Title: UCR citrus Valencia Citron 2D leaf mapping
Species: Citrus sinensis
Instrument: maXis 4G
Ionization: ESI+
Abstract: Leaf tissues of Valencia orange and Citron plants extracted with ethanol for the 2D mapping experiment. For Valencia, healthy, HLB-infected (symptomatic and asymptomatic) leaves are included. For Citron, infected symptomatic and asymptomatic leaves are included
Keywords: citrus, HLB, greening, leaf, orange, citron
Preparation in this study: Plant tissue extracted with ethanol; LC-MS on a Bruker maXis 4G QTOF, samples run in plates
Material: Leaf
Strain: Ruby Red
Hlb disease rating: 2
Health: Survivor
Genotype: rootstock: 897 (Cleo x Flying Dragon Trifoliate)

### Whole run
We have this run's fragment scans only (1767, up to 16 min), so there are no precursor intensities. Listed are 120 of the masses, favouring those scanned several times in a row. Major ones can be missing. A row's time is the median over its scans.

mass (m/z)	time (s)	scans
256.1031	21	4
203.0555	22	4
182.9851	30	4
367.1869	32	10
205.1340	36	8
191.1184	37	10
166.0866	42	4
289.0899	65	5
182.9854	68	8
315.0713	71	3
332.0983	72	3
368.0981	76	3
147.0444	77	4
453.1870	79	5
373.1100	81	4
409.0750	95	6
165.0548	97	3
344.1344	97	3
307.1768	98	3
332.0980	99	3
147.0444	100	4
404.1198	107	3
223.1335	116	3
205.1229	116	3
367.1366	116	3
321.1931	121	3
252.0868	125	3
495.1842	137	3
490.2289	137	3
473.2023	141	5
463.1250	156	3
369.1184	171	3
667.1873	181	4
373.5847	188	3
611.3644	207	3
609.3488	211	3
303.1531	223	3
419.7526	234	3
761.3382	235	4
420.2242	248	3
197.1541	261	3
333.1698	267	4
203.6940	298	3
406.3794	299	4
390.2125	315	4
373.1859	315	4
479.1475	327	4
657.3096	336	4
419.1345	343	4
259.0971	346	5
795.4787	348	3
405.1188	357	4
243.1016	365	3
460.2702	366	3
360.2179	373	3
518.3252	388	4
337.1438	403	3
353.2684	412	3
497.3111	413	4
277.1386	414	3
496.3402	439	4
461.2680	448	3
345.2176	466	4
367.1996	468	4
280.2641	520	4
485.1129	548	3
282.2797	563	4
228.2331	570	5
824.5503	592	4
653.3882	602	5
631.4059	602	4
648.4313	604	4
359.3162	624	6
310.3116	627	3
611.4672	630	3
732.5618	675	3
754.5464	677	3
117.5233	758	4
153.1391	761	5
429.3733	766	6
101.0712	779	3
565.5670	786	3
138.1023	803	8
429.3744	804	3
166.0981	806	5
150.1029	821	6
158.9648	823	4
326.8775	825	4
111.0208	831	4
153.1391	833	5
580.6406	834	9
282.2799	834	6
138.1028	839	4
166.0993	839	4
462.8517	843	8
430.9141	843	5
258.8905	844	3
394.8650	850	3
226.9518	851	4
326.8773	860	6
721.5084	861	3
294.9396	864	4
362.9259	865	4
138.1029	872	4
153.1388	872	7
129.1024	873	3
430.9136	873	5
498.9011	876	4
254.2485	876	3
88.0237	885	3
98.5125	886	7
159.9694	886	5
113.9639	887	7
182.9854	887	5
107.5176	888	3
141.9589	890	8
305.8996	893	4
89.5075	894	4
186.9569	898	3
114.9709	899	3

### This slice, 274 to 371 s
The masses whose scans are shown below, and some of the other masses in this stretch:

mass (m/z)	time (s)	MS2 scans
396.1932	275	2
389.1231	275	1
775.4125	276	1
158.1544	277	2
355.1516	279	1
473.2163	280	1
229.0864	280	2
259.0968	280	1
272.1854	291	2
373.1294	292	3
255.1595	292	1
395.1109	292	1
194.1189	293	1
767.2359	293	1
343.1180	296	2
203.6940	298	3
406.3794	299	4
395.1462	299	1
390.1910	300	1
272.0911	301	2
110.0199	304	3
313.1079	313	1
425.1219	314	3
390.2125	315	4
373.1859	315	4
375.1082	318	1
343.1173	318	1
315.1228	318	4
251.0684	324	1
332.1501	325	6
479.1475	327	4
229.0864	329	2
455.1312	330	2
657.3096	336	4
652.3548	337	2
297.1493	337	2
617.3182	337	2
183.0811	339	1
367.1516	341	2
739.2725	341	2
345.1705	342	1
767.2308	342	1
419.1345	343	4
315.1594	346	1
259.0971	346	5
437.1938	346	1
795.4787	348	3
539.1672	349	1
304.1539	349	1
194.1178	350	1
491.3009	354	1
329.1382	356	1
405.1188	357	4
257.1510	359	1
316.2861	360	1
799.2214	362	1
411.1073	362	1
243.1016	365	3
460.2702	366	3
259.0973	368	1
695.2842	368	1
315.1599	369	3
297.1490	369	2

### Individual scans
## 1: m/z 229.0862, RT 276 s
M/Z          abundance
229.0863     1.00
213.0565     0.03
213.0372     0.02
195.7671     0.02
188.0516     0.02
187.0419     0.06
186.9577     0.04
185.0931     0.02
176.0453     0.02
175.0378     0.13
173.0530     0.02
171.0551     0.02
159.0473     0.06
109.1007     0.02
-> Tentative composition C14H13O3+.

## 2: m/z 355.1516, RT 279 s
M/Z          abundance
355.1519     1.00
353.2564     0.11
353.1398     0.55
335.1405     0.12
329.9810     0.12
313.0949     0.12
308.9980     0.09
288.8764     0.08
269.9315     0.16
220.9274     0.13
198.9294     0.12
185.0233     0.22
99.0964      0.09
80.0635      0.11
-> Tentative composition C19H24NaO5+. Another ion of the same compound would help confirm this.

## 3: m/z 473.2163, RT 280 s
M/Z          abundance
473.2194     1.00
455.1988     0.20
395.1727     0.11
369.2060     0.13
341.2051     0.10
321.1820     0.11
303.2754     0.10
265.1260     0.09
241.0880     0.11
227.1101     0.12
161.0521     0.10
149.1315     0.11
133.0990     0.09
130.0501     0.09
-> Tentative composition C26H33O8+. This scan alone may not settle the call.

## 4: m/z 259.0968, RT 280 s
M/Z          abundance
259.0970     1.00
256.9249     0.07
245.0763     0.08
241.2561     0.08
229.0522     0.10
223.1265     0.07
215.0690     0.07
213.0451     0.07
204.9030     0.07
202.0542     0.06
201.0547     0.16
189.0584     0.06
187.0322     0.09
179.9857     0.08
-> Ion formula C15H15O4+; adduct and structure open.

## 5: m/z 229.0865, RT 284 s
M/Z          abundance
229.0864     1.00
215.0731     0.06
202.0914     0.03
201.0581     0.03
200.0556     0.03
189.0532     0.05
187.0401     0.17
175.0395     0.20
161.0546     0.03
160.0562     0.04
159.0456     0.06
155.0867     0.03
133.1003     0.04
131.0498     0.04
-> C14H13O3+; most likely C14H12O3 as [M+H]+. No structure assigned.

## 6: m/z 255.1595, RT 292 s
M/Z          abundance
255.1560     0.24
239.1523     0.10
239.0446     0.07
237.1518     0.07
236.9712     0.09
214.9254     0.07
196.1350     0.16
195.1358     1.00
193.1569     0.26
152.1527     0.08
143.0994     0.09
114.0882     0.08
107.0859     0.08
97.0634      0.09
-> Ion formula C14H23O4+; adduct and structure open. This scan alone may not settle the call. Much of the strong signal is not assigned to this ion.

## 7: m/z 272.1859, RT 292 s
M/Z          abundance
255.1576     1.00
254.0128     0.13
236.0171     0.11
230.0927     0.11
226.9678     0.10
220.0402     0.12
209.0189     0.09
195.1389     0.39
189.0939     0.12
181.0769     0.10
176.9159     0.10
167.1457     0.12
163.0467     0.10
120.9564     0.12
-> Tentative composition C14H26NO4+.

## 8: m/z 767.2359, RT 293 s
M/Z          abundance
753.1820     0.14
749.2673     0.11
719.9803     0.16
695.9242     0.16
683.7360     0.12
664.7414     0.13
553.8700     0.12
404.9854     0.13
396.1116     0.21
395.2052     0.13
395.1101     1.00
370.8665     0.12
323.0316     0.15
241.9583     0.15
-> Tentative composition C40H40NaO14+. This scan alone may not settle the call.

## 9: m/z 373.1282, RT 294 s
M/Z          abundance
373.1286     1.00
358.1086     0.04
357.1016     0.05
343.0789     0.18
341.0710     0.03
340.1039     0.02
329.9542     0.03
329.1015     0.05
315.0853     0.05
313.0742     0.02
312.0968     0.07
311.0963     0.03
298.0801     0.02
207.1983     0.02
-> C20H21O7+; most likely C20H20O7 as [M+H]+. No structure assigned.

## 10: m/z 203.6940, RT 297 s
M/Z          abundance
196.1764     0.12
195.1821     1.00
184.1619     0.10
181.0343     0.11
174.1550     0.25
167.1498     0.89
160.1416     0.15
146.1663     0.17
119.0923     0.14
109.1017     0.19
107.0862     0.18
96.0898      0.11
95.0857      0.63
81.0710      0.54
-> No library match. Formula: undetermined.

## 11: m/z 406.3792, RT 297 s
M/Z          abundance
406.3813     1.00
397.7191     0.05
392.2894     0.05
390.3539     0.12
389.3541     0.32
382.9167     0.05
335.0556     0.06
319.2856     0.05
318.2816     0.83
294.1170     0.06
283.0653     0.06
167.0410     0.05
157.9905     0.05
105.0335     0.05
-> C25H48N3O+; most likely C25H47N3O as [M+H]+. No structure assigned.

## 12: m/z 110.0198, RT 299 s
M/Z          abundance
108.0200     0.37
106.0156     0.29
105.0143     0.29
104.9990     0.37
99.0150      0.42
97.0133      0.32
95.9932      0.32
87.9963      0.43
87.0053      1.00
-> Likely inorganic or metal-containing ion. This scan alone may not settle the call.

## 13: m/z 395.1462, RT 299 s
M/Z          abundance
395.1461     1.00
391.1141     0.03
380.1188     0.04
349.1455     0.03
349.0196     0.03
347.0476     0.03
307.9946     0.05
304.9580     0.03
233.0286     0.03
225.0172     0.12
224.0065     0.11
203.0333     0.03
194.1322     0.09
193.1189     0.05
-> Tentative composition C21H24NaO6+.

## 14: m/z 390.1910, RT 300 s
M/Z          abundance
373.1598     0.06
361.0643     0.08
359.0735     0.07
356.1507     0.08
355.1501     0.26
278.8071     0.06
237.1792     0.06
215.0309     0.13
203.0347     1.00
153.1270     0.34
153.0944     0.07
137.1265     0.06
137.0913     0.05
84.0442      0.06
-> C21H28NO6+; most likely C21H24O6 as [M+NH4]+. No structure assigned.
Candidates for C21H24O6 [M+NH4]+, with the chance of each: 0.47 6',7'-Dihydroxybergamottin, CC(=CCOc1c2ccoc2cc2oc(=O)ccc12)CCC(O)C(C)(C)O; 0.10 CC(=CCOc1c2occc2cc2ccc(=O)oc12)CCC(O)C(C)(C)O; 0.05 CC(=CCOc1cc(=O)oc2cc3occc3cc12)CCC(O)C(C)(C)O; 0.38 none of these
Peak formulas, by exact mass: 203.0347 C11H7O4+; 153.1270 C10H17O+

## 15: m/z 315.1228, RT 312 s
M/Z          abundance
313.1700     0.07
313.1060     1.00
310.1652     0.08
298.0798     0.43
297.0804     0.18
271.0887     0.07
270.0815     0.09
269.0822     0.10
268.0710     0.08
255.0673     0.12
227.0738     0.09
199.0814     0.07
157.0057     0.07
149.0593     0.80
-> C18H19O5+; most likely C18H18O5 as [M+H]+. No structure assigned.

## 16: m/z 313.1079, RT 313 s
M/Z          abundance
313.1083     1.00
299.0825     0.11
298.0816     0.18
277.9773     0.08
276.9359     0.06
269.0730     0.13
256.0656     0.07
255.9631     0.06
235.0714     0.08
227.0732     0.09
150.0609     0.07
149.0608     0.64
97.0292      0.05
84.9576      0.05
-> Tentative composition C18H17O5+.

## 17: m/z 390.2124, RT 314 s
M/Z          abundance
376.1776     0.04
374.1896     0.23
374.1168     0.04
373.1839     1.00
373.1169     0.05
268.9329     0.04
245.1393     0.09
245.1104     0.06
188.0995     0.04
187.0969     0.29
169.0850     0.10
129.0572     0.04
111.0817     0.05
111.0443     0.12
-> Ion formula C18H32NO8+; adduct and structure open. This scan alone may not settle the call.

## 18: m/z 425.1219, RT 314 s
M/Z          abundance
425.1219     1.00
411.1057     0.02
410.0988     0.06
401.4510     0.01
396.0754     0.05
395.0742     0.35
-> C21H22NaO8+; most likely C21H22O8 as [M+Na]+. No structure assigned. This scan alone may not settle the call.
Peak formulas, by exact mass: 425.1219 C21H22NaO8+ (precursor); 411.1057 C20H20NaO8+ (loss of CH2); 410.0988 C20H19NaO8+•; 395.0742 C19H16NaO8+ (loss of C2H6)

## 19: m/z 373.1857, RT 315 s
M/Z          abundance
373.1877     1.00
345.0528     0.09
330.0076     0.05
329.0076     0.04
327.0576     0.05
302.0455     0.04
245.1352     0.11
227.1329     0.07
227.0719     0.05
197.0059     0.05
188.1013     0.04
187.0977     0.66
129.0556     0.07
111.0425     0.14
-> Ion formula C18H29O8+; adduct and structure open. This scan alone may not settle the call.
Peak formulas, by exact mass: 373.1877 C18H29O8+ (precursor); 187.0977 C9H15O4+; 129.0556 C6H9O3+

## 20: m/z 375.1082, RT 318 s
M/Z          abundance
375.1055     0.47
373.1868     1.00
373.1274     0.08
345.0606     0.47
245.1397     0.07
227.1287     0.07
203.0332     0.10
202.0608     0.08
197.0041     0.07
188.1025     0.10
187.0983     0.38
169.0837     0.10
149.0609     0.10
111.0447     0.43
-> Tentative composition C19H19O8+. This scan alone may not settle the call.

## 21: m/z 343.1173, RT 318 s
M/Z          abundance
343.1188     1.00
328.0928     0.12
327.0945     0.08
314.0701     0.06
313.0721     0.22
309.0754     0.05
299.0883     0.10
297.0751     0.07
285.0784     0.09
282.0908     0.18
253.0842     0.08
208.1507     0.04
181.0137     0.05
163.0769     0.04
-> Ion formula C19H19O6+; adduct and structure open. This scan alone may not settle the call.

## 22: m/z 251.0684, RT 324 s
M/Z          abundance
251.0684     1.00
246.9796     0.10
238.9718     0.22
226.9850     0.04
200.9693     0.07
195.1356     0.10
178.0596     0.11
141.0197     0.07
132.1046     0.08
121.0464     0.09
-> Ion formula C14H12NaO3+; adduct and structure open. Another ion of the same compound would help confirm this.

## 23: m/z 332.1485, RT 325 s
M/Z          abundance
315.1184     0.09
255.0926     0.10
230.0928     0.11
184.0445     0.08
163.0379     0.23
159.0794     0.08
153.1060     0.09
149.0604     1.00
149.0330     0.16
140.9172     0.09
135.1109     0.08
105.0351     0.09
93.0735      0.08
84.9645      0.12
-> Tentative composition C18H22NO5+. This scan alone may not settle the call.
Candidates for C18H18O5 [M+NH4]+, with the chance of each: 0.12 Diethylene glycol dibenzoate, O=C(OCCOCCOC(=O)c1ccccc1)c1ccccc1; 0.88 none of these
Peak formulas, by exact mass: 149.0604 C9H9O2+

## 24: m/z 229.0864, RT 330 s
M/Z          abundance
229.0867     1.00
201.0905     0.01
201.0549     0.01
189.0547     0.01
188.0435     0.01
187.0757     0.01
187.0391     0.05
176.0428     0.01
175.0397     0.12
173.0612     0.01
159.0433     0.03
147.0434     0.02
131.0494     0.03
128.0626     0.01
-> C14H13O3+; most likely C14H12O3 as [M+H]+. No structure assigned.
Candidates for C14H12O3 [M+H]+, with the chance of each: 0.19 Seselin, CC1(C)C=Cc2c(ccc3ccc(=O)oc23)O1; 0.11 Xanthyletin, CC1(C)C=Cc2cc3ccc(=O)oc3cc2O1; 0.70 none of these
Peak formulas, by exact mass: 229.0867 C14H13O3+ (precursor); 201.0905 C13H13O2+ (loss of CO); 201.0549 C12H9O3+ (loss of C2H4); 189.0547 C11H9O3+ (loss of C3H4); 187.0757 C12H11O2+ (loss of C2H2O); 187.0391 C11H7O3+ (loss of C3H6); 175.0397 C10H7O3+ (loss of C4H6); 147.0434 C9H7O2+ (loss of C5H6O); 131.0494 C9H7O+ (loss of C5H6O2)

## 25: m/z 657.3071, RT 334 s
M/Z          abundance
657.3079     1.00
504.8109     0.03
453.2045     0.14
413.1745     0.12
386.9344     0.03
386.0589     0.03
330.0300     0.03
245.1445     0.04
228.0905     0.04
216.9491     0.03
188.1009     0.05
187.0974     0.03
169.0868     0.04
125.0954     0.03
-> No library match. Formula: undetermined. Small ions: 169.0868 C9H13O3+.

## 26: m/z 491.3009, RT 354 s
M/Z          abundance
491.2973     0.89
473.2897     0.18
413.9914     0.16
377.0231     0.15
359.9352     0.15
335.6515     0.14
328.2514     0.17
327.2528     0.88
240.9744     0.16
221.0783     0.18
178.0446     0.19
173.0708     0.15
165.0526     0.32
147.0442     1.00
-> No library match. Formula: undetermined. Losses from the precursor: H2O to 473.2897.

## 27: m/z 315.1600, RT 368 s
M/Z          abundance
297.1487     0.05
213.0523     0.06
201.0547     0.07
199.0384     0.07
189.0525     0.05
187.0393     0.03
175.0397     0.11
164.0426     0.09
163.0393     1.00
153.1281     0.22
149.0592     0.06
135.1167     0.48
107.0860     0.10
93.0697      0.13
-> Ion formula C19H23O4+; adduct and structure open.
Peak formulas, by exact mass: 297.1487 C19H21O3+ (loss of H2O); 201.0547 C12H9O3+; 199.0384 C12H7O3+; 175.0397 C10H7O3+; 163.0393 C9H7O3+; 153.1281 C10H17O+; 149.0592 C9H9O2+; 135.1167 C10H15+; 107.0860 C8H11+; 93.0697 C7H9+

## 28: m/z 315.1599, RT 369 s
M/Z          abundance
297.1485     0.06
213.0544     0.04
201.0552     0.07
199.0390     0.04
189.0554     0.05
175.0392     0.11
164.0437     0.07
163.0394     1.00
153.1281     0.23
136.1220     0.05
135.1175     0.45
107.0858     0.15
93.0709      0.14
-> Ion formula C19H23O4+; adduct and structure open.
Peak formulas, by exact mass: 297.1485 C19H21O3+ (loss of H2O); 213.0544 C13H9O3+; 201.0552 C12H9O3+; 199.0390 C12H7O3+; 189.0554 C11H9O3+; 175.0392 C10H7O3+; 163.0394 C9H7O3+; 153.1281 C10H17O+; 135.1175 C10H15+; 107.0858 C8H11+; 93.0709 C7H9+

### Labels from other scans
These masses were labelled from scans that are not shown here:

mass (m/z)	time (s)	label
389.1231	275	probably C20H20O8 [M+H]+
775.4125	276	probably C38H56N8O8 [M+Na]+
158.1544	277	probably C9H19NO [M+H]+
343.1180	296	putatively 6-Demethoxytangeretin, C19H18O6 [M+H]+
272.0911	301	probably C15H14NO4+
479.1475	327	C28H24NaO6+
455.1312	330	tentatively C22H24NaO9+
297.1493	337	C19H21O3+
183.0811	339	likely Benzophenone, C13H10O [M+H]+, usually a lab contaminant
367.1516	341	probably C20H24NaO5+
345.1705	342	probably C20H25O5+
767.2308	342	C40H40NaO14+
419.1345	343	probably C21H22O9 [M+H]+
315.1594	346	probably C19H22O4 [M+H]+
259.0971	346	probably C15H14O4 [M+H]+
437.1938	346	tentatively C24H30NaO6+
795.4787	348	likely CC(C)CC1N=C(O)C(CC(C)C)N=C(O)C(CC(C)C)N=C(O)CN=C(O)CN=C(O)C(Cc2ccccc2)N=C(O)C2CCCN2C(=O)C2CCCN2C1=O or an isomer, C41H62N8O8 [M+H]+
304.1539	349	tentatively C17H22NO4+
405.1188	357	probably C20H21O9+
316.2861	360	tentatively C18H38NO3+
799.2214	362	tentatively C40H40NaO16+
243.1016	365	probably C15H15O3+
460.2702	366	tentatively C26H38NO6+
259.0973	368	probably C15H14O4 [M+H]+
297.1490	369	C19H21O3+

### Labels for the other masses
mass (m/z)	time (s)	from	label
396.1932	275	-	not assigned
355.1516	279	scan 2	tentatively C19H24NaO5+
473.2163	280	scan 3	tentatively C26H33O8+
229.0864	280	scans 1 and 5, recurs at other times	probably C14H12O3 [M+H]+ (perhaps background, or a peak's tail)
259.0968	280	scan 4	probably C15H15O4+
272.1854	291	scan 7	tentatively C14H26NO4+
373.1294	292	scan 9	probably C20H20O7 [M+H]+
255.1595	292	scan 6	probably C14H23O4+ (the spectrum may be mixed)
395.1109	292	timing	probably [M+Na]+ of the molecule that gives 373.1294 (C20H20O7)
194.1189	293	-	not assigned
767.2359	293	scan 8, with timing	probably [2M+Na]+ of the molecule that gives 373.1294 (C20H20O7)
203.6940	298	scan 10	not assigned
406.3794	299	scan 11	probably C25H47N3O [M+H]+
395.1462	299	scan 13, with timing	probably [M+Na]+ of the molecule that gives 390.1910 (C21H24O6)
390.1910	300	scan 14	probably C21H24O6 [M+NH4]+
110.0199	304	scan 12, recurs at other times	probably an inorganic or metal-containing ion (perhaps background, or a peak's tail)
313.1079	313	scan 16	tentatively C18H17O5+
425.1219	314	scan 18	probably C21H22O8 [M+Na]+
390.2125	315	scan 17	probably C18H32NO8+
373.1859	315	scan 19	probably C18H29O8+
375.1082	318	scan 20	tentatively C19H19O8+
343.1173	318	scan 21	probably C19H19O6+
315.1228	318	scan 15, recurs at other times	probably C18H18O5 [M+H]+ (perhaps background, or a peak's tail)
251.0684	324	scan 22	probably C14H12NaO3+
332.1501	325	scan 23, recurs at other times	tentatively C18H22NO5+ (perhaps background, or a peak's tail)
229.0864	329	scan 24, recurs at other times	probably C14H12O3 [M+H]+ (perhaps background, or a peak's tail)
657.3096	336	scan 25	not assigned
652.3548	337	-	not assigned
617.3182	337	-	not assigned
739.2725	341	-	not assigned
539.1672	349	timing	probably [2M+Na]+ of the molecule that gives 259.0971 (C15H14O4)
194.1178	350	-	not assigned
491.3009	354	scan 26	not assigned
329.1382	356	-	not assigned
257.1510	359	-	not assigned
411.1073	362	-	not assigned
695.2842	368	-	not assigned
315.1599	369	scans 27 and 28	C19H23O4+

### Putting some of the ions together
- At 292 s, 3 masses probably come from one molecule, C20H20O7: 373.1294 [M+H]+, 395.1109 [M+Na]+ and 767.2359 [2M+Na]+.
- At 300 s, 2 masses probably come from one molecule, C21H24O6: 390.1910 [M+NH4]+ and 395.1462 [M+Na]+.
- At 346 s, 2 masses probably come from one molecule, C15H14O4: 259.0971 [M+H]+ and 539.1672 [2M+Na]+.